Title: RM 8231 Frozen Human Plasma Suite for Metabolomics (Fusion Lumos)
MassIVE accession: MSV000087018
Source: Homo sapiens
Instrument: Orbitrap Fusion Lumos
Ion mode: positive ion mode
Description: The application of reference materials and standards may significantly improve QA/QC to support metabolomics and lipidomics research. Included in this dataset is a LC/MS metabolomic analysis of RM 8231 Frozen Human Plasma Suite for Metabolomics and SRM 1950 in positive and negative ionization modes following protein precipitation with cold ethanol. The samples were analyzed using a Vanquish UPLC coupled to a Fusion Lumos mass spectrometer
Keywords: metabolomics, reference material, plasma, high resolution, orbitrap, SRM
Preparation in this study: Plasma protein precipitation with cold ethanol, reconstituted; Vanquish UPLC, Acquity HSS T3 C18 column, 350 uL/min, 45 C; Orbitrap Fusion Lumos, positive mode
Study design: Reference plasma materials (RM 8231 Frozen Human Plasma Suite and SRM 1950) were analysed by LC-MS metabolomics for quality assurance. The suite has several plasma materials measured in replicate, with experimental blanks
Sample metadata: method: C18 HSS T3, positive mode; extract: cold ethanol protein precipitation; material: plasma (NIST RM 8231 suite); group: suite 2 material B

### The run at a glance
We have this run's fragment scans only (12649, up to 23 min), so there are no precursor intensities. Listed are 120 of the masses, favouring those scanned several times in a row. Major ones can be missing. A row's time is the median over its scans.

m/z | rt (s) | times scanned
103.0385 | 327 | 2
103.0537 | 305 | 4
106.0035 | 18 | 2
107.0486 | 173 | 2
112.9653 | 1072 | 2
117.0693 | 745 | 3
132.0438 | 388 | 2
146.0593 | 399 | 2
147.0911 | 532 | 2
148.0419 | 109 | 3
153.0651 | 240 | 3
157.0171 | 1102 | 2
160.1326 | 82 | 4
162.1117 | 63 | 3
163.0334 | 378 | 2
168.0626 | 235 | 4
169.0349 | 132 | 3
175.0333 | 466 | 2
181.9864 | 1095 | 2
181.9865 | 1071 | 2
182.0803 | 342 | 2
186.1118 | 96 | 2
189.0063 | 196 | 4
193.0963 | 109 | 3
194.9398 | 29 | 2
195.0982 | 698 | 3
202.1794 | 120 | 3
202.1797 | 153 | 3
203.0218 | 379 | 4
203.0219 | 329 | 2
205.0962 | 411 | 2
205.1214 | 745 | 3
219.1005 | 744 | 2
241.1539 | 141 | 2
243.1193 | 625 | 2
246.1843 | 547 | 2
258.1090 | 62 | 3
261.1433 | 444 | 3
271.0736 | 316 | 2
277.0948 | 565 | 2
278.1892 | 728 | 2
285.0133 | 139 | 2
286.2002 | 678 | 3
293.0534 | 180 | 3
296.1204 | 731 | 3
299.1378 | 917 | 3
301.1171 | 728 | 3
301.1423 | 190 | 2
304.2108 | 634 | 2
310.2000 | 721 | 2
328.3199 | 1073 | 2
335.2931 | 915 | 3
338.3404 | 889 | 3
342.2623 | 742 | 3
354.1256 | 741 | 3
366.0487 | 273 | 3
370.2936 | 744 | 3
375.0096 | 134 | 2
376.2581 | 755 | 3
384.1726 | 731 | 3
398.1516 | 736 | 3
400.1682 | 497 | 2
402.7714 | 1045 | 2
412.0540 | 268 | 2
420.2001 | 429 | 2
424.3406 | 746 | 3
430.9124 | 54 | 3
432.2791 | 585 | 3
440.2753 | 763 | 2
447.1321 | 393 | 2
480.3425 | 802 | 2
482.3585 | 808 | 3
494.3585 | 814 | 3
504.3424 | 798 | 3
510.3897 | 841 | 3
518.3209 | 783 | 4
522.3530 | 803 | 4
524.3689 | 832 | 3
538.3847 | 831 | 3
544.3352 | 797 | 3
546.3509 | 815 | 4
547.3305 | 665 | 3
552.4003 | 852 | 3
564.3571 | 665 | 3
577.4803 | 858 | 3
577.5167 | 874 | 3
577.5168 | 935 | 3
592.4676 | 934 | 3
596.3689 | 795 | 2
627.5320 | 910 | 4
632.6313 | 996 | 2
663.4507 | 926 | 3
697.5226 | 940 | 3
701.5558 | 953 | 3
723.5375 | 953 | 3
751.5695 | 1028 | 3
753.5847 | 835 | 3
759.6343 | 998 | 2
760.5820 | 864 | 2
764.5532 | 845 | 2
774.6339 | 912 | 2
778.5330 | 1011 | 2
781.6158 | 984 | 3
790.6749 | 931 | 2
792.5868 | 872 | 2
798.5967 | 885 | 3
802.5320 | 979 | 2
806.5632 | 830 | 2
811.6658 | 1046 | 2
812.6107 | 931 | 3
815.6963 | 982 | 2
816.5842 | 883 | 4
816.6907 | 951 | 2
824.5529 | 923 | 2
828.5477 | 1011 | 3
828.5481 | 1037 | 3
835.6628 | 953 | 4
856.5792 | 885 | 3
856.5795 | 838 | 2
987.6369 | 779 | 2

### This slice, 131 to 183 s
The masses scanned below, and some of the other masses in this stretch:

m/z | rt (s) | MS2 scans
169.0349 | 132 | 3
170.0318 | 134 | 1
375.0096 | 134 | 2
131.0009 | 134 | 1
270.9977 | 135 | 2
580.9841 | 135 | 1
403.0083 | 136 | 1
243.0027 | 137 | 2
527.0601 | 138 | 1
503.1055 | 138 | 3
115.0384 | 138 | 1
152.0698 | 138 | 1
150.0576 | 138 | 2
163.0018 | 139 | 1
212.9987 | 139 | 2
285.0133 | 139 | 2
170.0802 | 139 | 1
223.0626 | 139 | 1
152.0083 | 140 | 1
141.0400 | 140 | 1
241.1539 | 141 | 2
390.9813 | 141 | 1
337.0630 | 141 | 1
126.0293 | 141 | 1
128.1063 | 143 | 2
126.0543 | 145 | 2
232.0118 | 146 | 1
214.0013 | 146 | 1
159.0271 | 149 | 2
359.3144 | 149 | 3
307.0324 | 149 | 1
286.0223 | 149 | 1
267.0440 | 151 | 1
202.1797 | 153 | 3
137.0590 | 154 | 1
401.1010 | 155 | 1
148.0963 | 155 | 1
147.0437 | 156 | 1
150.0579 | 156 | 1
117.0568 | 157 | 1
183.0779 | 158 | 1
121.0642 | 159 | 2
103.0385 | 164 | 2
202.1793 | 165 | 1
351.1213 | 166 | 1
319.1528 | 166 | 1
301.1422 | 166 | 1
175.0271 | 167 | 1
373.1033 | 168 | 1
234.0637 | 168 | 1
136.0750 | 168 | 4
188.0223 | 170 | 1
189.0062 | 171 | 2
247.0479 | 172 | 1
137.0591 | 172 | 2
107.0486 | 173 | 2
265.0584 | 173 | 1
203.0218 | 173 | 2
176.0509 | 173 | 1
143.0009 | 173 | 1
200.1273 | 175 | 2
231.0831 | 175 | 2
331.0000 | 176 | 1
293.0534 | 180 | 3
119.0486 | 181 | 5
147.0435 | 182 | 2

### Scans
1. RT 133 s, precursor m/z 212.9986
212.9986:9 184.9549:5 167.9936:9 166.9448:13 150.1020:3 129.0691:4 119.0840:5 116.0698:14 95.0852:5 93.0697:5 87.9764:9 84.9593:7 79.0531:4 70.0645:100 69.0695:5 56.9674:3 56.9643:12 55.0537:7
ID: No formula scored well. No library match.

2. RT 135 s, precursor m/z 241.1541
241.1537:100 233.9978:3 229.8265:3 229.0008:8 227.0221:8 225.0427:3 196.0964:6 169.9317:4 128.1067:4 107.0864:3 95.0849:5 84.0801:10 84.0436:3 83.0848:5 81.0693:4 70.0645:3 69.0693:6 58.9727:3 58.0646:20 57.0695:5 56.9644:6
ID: Tentatively Ethamivan, CCN(CC)C(=O)c1ccc(O)c(OC)c1 (C12H17NO3, [M+NH4]+). Confidence 0.57.
Annotated peaks: 241.1537 C12H21N2O3+ (precursor) | 128.1067 C7H14NO+ | 95.0849 C7H11+ | 84.0801 C5H10N+ | 84.0436 C4H6NO+ | 83.0848 C6H11+ | 81.0693 C6H9+ | 70.0645 C4H8N+ | 69.0693 C5H9+ | 58.0646 C3H8N+ | 57.0695 C4H9+
Possible structures for C12H17NO3 [M+NH4]+ (probability): Ethamivan, CCN(CC)C(=O)c1ccc(O)c(OC)c1: 0.57 | something else: 0.43

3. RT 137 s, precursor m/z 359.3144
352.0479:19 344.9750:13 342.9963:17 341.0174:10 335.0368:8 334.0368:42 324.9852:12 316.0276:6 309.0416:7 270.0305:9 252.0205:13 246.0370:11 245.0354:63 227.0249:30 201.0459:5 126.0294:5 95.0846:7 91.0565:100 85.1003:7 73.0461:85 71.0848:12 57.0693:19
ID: Composition C21H43O4+; not identified further. Much of the strong signal is not assigned to this ion.

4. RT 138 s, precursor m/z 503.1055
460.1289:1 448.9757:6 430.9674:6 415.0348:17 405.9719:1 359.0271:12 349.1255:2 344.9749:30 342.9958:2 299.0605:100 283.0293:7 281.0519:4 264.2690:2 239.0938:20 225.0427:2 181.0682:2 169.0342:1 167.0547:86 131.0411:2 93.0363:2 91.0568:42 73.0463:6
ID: Likely siloxane background ion. Confidence 0.95.

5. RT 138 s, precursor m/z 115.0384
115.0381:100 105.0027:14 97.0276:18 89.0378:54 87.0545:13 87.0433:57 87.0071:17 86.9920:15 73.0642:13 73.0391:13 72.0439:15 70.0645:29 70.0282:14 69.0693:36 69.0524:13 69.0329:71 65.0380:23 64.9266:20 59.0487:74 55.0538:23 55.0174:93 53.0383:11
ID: Mass differences fit H2O to 97.0276, CO to 87.0433, CH2O2 to 69.0329, C2H4O2 to 55.0174. Fragments with one fitting formula: 97.0276 C5H5O2+, 87.0433 C4H7O2+, 87.0071 C3H3O3+, 73.0391 C2H5N2O+, 70.0282 C3H4NO+, 69.0329 C4H5O+, 65.0380 C5H5+, 59.0487 C3H7O+, 55.0538 C4H7+, 55.0174 C3H3O+, 53.0383 C4H5+. No formula scored well. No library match.

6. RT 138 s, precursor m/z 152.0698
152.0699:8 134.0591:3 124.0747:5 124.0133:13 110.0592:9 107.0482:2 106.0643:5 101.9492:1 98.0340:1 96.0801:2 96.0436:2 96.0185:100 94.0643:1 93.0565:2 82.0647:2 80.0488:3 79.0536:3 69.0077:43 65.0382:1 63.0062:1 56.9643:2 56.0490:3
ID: Composition C8H10NO2+; not identified further. A better scan would help confirm this. Much of the strong signal is not assigned to this ion.

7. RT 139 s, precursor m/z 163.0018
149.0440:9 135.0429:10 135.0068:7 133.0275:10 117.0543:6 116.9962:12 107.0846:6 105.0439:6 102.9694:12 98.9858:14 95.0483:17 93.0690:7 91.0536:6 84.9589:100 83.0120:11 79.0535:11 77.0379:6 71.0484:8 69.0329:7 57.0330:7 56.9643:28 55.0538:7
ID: Reads as calcium adduct ion (CaC2H7N2O4+). Confidence 0.62.

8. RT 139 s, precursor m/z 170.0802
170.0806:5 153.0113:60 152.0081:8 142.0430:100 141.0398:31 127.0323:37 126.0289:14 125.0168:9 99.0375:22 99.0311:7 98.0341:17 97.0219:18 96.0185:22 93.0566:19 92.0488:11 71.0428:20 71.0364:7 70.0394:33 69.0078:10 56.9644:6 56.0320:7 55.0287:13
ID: Composition C8H12NO3+; not identified further. A better scan would help confirm this. Much of the strong signal is not assigned to this ion.

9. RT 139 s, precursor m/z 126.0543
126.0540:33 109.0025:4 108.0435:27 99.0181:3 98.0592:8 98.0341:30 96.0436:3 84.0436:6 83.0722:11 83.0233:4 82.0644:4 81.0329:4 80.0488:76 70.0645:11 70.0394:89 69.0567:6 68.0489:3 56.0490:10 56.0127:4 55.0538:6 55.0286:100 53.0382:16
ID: Likely formula C6H7NO2 ([M+H]+, ion C6H8NO2+). Much of the strong signal is not assigned to this ion.

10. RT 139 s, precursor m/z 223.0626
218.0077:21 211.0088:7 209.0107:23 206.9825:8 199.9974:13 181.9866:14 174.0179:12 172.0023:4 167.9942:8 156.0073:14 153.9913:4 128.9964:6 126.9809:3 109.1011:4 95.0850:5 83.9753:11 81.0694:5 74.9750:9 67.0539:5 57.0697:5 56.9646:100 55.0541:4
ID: Fragments with one fitting formula: 81.0694 C6H9+, 57.0697 C4H9+. No formula scored well. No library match.

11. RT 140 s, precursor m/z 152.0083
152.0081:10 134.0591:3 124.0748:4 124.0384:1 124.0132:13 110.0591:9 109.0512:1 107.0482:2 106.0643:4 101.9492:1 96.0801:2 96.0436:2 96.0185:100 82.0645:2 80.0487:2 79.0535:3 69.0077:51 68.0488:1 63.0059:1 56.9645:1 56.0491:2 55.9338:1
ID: Ion formula probably C5H2N3O3+. May be an in-source fragment. Confidence 0.90.
Annotated peaks: 152.0081 C5H2N3O3+ (precursor) | 124.0132 C4H2N3O2+ | 96.0185 C3H2N3O+ | 69.0077 C2HN2O+

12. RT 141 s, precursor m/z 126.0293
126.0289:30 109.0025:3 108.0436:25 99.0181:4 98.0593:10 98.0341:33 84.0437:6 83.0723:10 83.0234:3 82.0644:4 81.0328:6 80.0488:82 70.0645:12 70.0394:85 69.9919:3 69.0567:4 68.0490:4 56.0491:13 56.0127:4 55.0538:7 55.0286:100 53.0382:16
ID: Likely formula C4H3N3O2 ([M+H]+, ion C4H4N3O2+). A better scan would help confirm this. Confidence 0.92.
Annotated peaks: 126.0289 C4H4N3O2+ (precursor) | 98.0341 C3H4N3O+ | 56.0127 C2H2NO+ | 55.0286 C2H3N2+
Possible structures for C4H3N3O2 [M+H]+ (probability): 5-iminopyrimidine-2,4-dione, N=C1C=NC(=O)NC1=O: 0.10 | NC1=NC(=O)C(=O)N=C1 (in silico): 0.03 | O=c1[nH]c2conc2[nH]1 (in silico): 0.03 | 4,6-dihydroimidazo[4,5-d][1,3]oxazol-5-one, O=c1[nH]c2ncoc2[nH]1: 0.03 | something else: 0.81

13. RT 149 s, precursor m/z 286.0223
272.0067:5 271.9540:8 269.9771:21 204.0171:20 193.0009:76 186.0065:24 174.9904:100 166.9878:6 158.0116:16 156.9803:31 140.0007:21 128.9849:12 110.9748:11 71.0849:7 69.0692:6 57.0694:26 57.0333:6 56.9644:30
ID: Likely metal adduct ion. Confidence 0.58.

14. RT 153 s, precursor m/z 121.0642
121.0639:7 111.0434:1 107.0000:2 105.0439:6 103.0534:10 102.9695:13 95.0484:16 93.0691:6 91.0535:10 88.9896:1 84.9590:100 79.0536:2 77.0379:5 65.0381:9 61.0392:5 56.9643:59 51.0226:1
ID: Ion formula probably C8H9O+. The call may need more than this one scan. Much of the strong signal is not assigned to this ion.

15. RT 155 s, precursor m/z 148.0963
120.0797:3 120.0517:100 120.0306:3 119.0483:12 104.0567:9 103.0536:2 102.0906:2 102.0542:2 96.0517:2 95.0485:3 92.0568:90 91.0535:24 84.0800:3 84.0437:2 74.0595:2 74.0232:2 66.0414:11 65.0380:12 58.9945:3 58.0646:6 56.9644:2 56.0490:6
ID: Ion formula probably C6H14NO3+. Much of the strong signal is not assigned to this ion.

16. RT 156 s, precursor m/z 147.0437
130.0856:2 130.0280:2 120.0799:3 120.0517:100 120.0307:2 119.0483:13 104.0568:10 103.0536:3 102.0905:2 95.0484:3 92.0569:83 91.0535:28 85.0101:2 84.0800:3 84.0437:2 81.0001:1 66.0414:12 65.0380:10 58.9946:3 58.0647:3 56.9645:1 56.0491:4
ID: Composition C9H7O2+; not identified further. A better scan would help confirm this. Much of the strong signal is not assigned to this ion.

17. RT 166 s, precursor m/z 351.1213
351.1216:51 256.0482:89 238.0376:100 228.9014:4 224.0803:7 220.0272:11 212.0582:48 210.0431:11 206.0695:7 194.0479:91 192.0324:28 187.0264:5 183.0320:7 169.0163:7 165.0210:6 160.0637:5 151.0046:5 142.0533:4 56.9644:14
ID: Likely metal adduct ion. Confidence 0.53.

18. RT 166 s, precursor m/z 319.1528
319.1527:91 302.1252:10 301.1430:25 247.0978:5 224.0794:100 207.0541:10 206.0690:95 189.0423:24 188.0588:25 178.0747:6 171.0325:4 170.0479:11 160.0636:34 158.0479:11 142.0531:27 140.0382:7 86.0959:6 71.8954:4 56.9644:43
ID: Reads as calcium adduct ion (CaC13H26N3O2Na+). Confidence 0.53.

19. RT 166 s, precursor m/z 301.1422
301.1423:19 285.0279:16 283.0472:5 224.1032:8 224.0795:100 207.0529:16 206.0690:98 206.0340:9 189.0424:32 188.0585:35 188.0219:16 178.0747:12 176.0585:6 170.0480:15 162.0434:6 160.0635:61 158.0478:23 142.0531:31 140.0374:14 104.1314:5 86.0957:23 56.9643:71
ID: Reads as calcium adduct ion (CaC12H25N2O4+). Confidence 0.64.

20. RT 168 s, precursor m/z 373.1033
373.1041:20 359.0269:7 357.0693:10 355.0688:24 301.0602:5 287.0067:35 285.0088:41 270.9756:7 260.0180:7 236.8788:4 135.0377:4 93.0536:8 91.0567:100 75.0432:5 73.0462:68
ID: Likely siloxane background ion. Confidence 0.95.

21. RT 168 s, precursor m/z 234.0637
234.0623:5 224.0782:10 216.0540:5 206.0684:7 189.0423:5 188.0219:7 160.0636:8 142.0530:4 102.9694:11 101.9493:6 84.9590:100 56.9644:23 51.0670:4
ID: Reads as calcium adduct ion (CaC7H16NO5+). Confidence 0.84.

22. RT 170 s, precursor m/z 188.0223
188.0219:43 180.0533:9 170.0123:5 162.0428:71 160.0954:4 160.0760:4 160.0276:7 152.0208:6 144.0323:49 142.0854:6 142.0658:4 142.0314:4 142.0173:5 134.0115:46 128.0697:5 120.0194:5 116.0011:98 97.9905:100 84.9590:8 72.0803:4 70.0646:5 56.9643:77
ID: Mass differences fit CO2 to 144.0323. No formula scored well. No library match.

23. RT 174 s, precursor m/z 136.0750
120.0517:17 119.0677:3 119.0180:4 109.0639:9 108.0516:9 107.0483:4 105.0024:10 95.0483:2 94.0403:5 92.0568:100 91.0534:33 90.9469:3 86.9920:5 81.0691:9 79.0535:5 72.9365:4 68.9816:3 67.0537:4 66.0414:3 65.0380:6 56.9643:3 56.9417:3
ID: Composition C8H10NO+; not identified further. May be an in-source fragment. Much of the strong signal is not assigned to this ion.

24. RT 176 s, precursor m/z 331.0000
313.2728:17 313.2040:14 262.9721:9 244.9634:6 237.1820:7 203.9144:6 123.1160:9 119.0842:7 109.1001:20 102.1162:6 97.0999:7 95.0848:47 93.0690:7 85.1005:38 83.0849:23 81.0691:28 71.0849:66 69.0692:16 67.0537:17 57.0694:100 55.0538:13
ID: Fragments with one fitting formula: 123.1160 C9H15+, 119.0842 C9H11+, 109.1001 C8H13+, 95.0848 C7H11+, 93.0690 C7H9+, 85.1005 C6H13+, 83.0849 C6H11+, 81.0691 C6H9+, 71.0849 C5H11+, 69.0692 C5H9+, 67.0537 C5H7+, 57.0694 C4H9+, 55.0538 C4H7+. No formula scored well. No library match.

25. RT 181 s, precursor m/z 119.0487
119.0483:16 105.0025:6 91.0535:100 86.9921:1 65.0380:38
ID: Composition C8H7O+; not identified further. May be an in-source fragment. Confidence 0.99.
Annotated peaks: 119.0483 C8H7O+ (precursor) | 91.0535 C7H7+ | 65.0380 C5H5+

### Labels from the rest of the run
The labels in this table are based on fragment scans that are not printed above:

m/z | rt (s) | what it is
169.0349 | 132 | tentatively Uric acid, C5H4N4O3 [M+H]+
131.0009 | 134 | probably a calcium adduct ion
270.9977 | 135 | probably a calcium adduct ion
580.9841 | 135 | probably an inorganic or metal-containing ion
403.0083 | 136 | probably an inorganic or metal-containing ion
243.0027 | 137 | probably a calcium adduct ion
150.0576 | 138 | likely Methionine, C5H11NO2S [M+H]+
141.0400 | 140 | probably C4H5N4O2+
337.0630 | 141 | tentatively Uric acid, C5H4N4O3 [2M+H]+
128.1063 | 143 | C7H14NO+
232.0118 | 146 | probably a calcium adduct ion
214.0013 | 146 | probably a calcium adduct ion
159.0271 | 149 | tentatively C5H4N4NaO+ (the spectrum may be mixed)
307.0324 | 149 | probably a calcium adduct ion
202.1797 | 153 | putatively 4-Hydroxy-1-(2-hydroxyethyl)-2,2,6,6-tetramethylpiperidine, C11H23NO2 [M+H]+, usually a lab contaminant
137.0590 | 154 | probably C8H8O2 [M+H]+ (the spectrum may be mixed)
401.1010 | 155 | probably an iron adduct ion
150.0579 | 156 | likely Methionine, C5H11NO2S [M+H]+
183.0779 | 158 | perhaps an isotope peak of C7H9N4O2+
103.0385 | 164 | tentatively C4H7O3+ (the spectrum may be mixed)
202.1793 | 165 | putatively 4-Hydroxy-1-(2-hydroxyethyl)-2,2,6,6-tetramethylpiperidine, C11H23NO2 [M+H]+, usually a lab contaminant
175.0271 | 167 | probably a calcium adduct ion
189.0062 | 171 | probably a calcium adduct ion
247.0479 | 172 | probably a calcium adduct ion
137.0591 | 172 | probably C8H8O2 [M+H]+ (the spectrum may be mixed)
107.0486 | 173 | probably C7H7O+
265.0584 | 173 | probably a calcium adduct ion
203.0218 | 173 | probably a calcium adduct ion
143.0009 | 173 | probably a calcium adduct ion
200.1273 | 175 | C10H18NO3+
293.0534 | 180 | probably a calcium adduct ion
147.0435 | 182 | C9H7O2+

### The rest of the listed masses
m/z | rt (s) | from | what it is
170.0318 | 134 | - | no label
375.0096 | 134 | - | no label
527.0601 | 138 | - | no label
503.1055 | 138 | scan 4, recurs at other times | probably a siloxane background ion (perhaps background, or a peak's tail)
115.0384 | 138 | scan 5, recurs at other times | no label (perhaps background, or a peak's tail)
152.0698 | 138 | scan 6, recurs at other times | probably C8H10NO2+ (the spectrum may be mixed) (perhaps background, or a peak's tail)
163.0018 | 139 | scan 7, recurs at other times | probably a calcium adduct ion (perhaps background, or a peak's tail)
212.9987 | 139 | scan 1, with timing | probably [M+2Na-H]+ of the molecule that gives 337.0630 (tentatively Uric acid)
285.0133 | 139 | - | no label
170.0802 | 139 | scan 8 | probably C8H12NO3+ (the spectrum may be mixed)
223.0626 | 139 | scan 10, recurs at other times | no label (perhaps background, or a peak's tail)
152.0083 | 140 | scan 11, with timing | probably [M+H-NH3]+ of the molecule that gives 337.0630 (tentatively Uric acid)
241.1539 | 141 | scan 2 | tentatively Ethamivan, C12H17NO3 [M+NH4]+
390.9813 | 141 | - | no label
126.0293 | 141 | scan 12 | probably C4H3N3O2 [M+H]+
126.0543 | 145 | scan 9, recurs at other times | probably C6H7NO2 [M+H]+ (the spectrum may be mixed) (perhaps background, or a peak's tail)
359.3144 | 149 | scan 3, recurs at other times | probably C21H43O4+ (the spectrum may be mixed) (perhaps background, or a peak's tail)
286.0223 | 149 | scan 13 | probably a metal adduct ion
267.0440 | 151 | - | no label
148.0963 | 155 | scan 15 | tentatively C6H14NO3+ (the spectrum may be mixed)
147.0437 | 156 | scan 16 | probably C9H7O2+ (the spectrum may be mixed)
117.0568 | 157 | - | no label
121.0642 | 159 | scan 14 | tentatively C8H9O+ (the spectrum may be mixed)
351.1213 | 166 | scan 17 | probably a metal adduct ion
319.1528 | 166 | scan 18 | probably a calcium adduct ion
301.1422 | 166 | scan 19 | probably a calcium adduct ion
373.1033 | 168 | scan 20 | probably a siloxane background ion
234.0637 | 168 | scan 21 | probably a calcium adduct ion
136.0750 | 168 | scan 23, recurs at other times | probably C8H10NO+ (the spectrum may be mixed) (perhaps background, or a peak's tail)
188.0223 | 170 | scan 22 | no label
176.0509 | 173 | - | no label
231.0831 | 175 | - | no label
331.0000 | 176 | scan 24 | no label
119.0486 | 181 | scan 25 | C8H7O+

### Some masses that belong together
- At 141 s, 3 masses probably come from one molecule, tentatively Uric acid (C5H4N4O3): 337.0630 [2M+H]+, 212.9987 [M+2Na-H]+ and 152.0083 [M+H-NH3]+.